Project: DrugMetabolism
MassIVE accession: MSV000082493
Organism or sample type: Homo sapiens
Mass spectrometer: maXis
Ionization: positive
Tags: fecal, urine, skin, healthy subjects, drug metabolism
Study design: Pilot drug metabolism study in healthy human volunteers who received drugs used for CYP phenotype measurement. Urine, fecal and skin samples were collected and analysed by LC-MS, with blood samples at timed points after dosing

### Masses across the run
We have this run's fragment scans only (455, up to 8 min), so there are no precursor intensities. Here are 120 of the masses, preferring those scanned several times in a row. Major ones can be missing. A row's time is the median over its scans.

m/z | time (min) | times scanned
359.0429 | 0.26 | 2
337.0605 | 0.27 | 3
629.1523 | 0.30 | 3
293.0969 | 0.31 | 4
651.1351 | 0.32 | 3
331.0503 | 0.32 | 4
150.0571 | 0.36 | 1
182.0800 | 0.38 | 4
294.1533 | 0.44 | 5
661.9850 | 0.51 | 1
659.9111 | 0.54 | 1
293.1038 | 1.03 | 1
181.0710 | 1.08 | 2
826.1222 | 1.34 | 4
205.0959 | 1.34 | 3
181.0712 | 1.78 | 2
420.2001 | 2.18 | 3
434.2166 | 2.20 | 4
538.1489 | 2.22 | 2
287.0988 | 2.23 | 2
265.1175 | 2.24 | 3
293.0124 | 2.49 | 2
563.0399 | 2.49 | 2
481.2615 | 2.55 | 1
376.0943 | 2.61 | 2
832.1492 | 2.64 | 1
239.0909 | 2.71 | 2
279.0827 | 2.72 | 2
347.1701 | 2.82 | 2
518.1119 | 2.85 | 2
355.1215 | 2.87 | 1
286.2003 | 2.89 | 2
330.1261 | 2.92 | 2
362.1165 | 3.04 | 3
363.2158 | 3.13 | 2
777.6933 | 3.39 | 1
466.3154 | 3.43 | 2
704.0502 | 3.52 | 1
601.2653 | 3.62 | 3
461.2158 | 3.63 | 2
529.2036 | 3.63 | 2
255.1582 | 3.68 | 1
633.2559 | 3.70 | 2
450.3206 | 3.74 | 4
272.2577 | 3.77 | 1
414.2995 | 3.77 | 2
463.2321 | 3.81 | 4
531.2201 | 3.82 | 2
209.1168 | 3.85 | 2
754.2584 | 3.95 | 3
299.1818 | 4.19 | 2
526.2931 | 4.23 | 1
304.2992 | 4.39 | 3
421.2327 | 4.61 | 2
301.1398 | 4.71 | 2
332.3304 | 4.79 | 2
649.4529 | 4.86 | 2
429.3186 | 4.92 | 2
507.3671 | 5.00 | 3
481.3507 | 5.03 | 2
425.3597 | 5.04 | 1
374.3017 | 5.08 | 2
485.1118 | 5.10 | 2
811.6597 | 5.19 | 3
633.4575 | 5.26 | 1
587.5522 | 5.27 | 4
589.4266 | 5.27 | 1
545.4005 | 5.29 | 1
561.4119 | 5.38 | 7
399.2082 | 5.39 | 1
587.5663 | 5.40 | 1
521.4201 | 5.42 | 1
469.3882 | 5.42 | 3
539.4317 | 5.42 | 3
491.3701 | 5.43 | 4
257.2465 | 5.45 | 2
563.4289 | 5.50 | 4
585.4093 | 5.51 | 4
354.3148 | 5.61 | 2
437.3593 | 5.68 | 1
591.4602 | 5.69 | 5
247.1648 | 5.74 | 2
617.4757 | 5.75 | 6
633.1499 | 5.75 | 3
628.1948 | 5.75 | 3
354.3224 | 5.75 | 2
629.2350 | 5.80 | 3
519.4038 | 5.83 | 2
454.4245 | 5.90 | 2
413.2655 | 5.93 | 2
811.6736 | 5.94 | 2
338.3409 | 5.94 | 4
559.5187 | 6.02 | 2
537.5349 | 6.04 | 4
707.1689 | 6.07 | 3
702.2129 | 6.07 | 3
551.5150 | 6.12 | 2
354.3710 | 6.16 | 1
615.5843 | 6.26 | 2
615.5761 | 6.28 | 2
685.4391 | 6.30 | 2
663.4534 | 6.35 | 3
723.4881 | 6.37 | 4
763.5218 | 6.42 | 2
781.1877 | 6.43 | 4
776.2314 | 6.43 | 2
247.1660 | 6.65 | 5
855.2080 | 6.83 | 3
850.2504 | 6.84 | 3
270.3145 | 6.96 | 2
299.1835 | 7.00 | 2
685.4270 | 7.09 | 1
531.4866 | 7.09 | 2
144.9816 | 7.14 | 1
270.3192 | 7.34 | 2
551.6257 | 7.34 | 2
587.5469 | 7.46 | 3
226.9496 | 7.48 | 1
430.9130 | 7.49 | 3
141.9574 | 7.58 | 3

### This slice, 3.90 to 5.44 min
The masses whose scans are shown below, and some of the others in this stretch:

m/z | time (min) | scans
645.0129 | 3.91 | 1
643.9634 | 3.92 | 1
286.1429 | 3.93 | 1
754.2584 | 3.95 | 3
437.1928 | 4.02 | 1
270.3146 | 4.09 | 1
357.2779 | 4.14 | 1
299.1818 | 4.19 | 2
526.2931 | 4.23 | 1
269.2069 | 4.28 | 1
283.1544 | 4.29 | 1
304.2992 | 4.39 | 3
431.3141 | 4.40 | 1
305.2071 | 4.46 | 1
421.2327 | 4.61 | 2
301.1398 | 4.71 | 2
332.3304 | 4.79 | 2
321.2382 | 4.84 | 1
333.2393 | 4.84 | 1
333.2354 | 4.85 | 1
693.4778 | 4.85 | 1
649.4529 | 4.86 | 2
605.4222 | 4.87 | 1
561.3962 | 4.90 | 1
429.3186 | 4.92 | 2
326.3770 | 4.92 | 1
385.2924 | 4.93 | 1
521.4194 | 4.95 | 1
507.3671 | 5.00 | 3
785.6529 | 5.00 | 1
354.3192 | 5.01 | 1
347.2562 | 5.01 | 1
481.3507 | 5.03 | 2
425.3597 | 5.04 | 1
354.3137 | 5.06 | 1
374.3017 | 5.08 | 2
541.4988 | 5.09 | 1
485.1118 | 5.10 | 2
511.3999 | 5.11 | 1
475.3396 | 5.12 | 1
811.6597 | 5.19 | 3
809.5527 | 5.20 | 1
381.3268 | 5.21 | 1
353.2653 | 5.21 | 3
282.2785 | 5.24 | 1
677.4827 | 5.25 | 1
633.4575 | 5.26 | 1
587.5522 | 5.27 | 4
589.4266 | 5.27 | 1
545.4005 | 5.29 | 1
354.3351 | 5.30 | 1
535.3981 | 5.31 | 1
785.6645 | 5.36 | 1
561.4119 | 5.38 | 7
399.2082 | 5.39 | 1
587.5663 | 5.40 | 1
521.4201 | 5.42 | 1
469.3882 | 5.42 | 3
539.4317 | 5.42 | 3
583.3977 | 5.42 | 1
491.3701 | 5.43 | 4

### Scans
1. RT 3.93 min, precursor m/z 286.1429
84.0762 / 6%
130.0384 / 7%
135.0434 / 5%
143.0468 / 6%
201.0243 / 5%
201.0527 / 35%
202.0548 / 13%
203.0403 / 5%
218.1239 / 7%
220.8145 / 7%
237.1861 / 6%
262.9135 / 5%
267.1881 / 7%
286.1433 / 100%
Composition C17H20NO3+; not identified further.

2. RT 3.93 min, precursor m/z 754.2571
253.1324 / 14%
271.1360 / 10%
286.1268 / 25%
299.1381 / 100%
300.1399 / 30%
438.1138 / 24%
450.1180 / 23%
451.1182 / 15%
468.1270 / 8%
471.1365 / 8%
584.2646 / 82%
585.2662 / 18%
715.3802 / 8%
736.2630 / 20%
Candidate ion formulas, none certain: C34H44NO18+, score 0.17. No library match.

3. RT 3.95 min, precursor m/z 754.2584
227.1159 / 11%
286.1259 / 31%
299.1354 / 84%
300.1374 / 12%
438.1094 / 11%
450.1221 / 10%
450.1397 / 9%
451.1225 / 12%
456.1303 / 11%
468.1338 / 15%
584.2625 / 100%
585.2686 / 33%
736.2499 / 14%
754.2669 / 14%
Mass differences fit H2O to 736.2499. Candidate ion formulas, none certain: C27H48NO23+, score 0.72; C40H40N3O12+, score 0.10. If right, neutral C27H47NO23, [M+H]+. Assuming C27H48NO23+: fragments: 736.2499 C27H46NO22+, 468.1338 C17H26NO14+, 456.1303 C16H26NO14+, 451.1225 C14H27O16+, 450.1397 C14H28NO15+, 438.1094 C12H24NO16+, 286.1259 C13H20NO6+. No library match.

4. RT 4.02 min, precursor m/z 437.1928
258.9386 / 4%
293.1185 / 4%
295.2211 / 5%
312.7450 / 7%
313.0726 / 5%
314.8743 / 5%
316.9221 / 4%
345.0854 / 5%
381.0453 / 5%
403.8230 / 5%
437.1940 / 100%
Best ion formula, uncertain: C24H30NaO6+. This ion alone may not settle the call.

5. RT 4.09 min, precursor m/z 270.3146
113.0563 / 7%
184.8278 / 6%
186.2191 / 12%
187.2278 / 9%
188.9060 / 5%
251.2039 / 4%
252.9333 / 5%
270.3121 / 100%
Best ion formula, uncertain: C18H40N+.

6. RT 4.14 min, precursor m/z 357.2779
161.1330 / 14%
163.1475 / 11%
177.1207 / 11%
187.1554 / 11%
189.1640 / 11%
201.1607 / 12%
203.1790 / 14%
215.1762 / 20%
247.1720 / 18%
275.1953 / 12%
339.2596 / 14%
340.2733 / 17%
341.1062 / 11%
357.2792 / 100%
Best ion formula, uncertain: C24H37O2+.

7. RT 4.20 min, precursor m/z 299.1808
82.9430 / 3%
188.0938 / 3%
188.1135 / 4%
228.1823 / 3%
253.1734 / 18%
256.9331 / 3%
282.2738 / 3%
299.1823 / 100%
Mass differences fit CH2O2 to 253.1734. Formula: undetermined. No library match.

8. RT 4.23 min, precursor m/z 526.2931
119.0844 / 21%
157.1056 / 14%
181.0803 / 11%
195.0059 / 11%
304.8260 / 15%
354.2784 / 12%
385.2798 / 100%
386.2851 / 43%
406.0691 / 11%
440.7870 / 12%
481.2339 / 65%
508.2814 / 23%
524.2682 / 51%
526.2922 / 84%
Best ion formula, uncertain: C27H45NO7P+.

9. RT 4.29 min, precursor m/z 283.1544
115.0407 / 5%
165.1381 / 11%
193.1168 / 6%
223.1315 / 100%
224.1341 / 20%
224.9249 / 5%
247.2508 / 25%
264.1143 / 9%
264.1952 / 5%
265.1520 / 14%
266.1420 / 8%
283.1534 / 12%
Best ion formula, uncertain: C15H23O5+. This ion alone may not settle the call. Estimated probability 0.86.
Annotated peaks:
  283.1534 = C15H23O5+ (precursor)
  223.1315 = C13H19O3+ loss of C2H4O2

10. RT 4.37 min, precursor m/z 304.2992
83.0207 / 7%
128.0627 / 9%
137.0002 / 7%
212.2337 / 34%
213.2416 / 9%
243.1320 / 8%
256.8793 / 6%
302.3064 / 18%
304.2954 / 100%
Best ion formula, uncertain: C21H38N+.

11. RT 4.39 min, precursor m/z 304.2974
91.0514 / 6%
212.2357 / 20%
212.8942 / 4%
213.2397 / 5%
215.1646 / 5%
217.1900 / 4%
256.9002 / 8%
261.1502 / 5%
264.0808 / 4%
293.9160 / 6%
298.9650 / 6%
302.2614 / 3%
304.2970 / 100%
Best ion formula, uncertain: C21H38N+.

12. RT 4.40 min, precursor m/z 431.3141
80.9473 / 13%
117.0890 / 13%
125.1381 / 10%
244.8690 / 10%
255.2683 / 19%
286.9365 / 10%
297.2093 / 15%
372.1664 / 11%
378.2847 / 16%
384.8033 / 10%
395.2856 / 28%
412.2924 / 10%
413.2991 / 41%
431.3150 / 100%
Composition C27H43O4+; not identified further. This scan alone may not settle the call.

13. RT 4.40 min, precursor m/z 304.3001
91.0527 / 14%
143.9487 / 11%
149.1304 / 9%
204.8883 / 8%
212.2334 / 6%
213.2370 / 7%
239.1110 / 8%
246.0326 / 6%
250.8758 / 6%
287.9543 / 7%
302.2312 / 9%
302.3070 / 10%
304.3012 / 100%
Best ion formula, uncertain: C21H38N+.

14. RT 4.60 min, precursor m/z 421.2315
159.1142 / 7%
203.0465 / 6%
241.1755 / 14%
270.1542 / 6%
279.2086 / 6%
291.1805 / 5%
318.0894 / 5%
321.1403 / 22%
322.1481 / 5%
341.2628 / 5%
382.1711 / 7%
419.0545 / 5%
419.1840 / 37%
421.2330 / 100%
Composition C18H39NaO7P+; not identified further. This scan alone may not settle the call.

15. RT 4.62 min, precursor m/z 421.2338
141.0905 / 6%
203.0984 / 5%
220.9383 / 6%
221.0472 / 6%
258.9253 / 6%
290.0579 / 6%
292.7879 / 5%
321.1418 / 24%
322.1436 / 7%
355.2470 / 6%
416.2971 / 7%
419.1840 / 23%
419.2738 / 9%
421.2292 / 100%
Composition C18H39NaO7P+; not identified further. This scan alone may not settle the call.

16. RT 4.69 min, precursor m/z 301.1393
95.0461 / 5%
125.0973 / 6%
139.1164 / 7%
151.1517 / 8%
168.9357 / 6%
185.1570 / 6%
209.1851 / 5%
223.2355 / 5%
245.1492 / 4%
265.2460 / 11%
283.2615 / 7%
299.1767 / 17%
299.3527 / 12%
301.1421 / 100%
Best ion formula, uncertain: C16H22NaO4+. This scan alone may not settle the call.

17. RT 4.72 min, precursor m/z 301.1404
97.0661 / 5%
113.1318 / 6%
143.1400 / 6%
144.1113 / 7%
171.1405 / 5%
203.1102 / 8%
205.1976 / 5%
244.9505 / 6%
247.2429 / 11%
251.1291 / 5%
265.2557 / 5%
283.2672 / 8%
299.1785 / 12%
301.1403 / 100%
Best ion formula, uncertain: C16H22NaO4+. This scan alone may not settle the call.

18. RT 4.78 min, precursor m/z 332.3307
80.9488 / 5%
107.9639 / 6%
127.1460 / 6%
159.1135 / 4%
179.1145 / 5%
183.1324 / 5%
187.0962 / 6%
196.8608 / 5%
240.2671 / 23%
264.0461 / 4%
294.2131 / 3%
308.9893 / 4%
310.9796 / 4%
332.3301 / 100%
Tentatively Benzyl-dimethyl-tetradecylammonium, CCCCCCCCCCCCCC[N+](C)(C)Cc1ccccc1 or a related isomer (C23H42N, [M]+).

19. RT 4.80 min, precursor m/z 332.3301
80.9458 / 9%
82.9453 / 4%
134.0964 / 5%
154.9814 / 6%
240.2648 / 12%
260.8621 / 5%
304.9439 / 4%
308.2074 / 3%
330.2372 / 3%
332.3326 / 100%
Best ion formula, uncertain: C23H42N+.

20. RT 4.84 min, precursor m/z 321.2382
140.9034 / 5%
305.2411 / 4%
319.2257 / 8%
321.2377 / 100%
Composition C18H34NaO3+; not identified further. This ion alone may not settle the call.

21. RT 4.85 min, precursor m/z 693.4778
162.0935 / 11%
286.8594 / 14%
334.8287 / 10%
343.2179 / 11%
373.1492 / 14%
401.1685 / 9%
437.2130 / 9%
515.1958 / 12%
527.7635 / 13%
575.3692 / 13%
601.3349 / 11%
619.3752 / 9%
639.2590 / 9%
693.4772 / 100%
Best ion formula, uncertain: C34H70NaO12+. This scan alone may not settle the call.

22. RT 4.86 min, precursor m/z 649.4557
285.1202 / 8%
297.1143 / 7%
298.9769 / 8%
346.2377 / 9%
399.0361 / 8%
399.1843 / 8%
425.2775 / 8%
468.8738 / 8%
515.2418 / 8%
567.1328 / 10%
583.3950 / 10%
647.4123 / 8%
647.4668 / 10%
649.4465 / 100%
Composition C32H66NaO11+; not identified further. This ion alone may not settle the call.

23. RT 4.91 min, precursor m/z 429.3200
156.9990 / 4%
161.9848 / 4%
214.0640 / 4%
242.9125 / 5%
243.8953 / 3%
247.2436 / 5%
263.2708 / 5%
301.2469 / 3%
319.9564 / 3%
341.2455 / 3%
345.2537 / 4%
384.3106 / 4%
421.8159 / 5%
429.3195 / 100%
Best ion formula, uncertain: C24H45O6+. This scan alone may not settle the call.

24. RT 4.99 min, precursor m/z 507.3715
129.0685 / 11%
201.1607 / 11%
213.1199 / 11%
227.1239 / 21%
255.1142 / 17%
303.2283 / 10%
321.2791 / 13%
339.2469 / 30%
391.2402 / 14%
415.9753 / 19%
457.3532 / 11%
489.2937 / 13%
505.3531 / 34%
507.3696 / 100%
Best ion formula, uncertain: C30H51O6+. This scan alone may not settle the call.

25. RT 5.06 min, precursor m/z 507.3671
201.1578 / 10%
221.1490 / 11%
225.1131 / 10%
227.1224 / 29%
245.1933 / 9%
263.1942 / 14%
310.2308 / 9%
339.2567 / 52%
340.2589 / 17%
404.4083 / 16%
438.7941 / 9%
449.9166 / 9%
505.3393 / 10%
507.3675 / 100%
Best ion formula, uncertain: C30H51O6+. This scan alone may not settle the call. Some main peaks are unassigned, so the spectrum may be mixed.

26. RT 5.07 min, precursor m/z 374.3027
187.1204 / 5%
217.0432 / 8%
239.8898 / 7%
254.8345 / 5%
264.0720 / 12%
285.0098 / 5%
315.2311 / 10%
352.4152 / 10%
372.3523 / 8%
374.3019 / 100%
Best ion formula, uncertain: C22H41NNaO2+. This ion alone may not settle the call.

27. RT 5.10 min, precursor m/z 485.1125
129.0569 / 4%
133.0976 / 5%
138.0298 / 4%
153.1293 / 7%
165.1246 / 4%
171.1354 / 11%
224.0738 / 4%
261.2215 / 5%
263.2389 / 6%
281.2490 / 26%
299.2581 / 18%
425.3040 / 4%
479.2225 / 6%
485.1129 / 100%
Best ion formula, uncertain: C23H21F3N2NaO3S+. This ion alone may not settle the call.

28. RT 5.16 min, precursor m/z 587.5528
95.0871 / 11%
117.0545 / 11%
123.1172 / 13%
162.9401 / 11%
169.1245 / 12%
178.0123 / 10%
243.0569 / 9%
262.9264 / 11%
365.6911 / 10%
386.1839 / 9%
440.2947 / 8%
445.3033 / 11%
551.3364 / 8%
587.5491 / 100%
Best ion formula, uncertain: C36H72N2NaO2+. This ion alone may not settle the call.

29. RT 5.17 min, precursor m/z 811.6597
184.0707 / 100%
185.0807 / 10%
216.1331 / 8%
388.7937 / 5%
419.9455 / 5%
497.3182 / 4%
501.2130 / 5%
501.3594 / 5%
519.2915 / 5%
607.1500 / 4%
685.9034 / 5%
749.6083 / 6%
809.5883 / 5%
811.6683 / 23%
Likely the lipid SM 42:3;O2 (C47H91N2O6P, [M+H]+). This scan alone may not settle the call. Estimated probability 0.89.
Annotated peaks:
  811.6683 = C47H92N2O6P+ (precursor)
  184.0707 = C5H15NO4P+

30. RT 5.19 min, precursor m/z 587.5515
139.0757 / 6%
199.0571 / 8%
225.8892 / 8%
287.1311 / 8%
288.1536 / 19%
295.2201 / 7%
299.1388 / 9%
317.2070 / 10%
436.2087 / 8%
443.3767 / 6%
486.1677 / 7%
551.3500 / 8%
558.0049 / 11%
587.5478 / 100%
Best ion formula, uncertain: C36H72N2NaO2+. This ion alone may not settle the call.

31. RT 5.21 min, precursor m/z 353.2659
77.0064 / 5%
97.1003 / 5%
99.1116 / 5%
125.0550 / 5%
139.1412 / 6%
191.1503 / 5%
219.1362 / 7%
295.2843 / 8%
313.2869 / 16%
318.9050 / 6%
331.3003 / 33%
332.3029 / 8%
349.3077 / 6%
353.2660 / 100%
Best ion formula, uncertain: C19H38NaO4+. This ion alone may not settle the call.

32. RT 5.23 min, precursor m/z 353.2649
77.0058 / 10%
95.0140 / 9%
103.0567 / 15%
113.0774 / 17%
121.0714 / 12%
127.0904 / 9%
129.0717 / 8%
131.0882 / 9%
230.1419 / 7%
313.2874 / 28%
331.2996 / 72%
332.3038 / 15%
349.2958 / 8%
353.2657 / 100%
Best ion formula, uncertain: C19H38NaO4+. This ion alone may not settle the call. Some main peaks are unassigned, so the spectrum may be mixed.

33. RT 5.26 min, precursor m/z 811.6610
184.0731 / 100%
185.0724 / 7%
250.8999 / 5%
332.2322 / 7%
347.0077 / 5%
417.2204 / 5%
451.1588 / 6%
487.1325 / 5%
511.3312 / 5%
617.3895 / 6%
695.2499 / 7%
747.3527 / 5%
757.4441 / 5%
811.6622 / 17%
Likely formula C47H91N2O6P ([M+H]+, ion C47H92N2O6P+). This scan alone may not settle the call. Estimated probability 0.74.

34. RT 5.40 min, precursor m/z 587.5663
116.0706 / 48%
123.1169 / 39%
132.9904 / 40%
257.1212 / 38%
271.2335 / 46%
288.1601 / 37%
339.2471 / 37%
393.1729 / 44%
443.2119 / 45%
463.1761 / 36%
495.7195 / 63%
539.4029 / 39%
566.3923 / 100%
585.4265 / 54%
Fragments with one fitting formula: 123.1169 C9H15+, 116.0706 C5H10NO2+. Formula: undetermined. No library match.

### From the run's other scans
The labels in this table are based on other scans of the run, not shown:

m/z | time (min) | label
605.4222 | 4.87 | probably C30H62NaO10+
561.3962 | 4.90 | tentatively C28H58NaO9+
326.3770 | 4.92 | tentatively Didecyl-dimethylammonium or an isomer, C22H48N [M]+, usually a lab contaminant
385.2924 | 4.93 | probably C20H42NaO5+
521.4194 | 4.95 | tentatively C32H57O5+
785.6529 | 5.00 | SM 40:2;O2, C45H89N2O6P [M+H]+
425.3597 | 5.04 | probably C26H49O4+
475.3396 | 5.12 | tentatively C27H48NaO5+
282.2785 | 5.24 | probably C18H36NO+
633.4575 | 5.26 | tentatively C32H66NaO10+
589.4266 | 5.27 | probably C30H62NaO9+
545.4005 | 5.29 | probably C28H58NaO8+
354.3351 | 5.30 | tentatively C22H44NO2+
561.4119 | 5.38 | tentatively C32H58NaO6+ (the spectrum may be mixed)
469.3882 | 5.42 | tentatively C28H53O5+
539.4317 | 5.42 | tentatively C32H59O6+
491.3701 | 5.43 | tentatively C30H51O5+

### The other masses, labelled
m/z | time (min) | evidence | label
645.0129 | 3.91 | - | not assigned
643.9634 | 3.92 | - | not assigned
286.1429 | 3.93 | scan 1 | probably C17H20NO3+
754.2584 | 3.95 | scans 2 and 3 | not assigned
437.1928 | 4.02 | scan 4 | tentatively C24H30NaO6+
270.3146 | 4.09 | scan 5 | tentatively C18H40N+
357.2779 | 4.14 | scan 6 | tentatively C24H37O2+
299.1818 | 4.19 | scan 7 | not assigned
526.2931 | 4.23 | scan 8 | tentatively C27H45NO7P+
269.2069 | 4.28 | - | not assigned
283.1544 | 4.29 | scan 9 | tentatively C15H23O5+
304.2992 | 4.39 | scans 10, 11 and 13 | tentatively C21H38N+
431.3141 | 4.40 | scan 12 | probably C27H43O4+
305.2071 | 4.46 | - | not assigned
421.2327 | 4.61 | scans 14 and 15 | probably C18H39NaO7P+
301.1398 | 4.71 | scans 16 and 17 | tentatively C16H22NaO4+
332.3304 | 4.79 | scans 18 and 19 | tentatively Benzyl-dimethyl-tetradecylammonium or an isomer, C23H42N [M]+, usually a lab contaminant
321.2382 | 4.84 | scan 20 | probably C18H34NaO3+
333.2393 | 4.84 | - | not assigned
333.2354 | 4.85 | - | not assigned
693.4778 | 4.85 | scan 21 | tentatively C34H70NaO12+
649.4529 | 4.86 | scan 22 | probably C32H66NaO11+
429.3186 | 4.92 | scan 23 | tentatively C24H45O6+
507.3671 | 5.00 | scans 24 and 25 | tentatively C30H51O6+
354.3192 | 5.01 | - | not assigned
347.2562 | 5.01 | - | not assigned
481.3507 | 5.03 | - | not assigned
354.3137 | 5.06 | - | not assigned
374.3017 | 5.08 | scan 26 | tentatively C22H41NNaO2+
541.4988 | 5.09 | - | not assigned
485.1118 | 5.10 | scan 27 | tentatively C23H21F3N2NaO3S+
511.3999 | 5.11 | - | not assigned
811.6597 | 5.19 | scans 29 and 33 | likely SM 42:3;O2, C47H91N2O6P [M+H]+
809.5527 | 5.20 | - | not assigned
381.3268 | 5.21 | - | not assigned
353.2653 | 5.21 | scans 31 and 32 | tentatively C19H38NaO4+
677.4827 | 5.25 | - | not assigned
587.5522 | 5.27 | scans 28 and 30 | tentatively C36H72N2NaO2+
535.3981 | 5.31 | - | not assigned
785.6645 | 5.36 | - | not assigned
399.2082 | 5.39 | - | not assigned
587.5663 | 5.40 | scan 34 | not assigned
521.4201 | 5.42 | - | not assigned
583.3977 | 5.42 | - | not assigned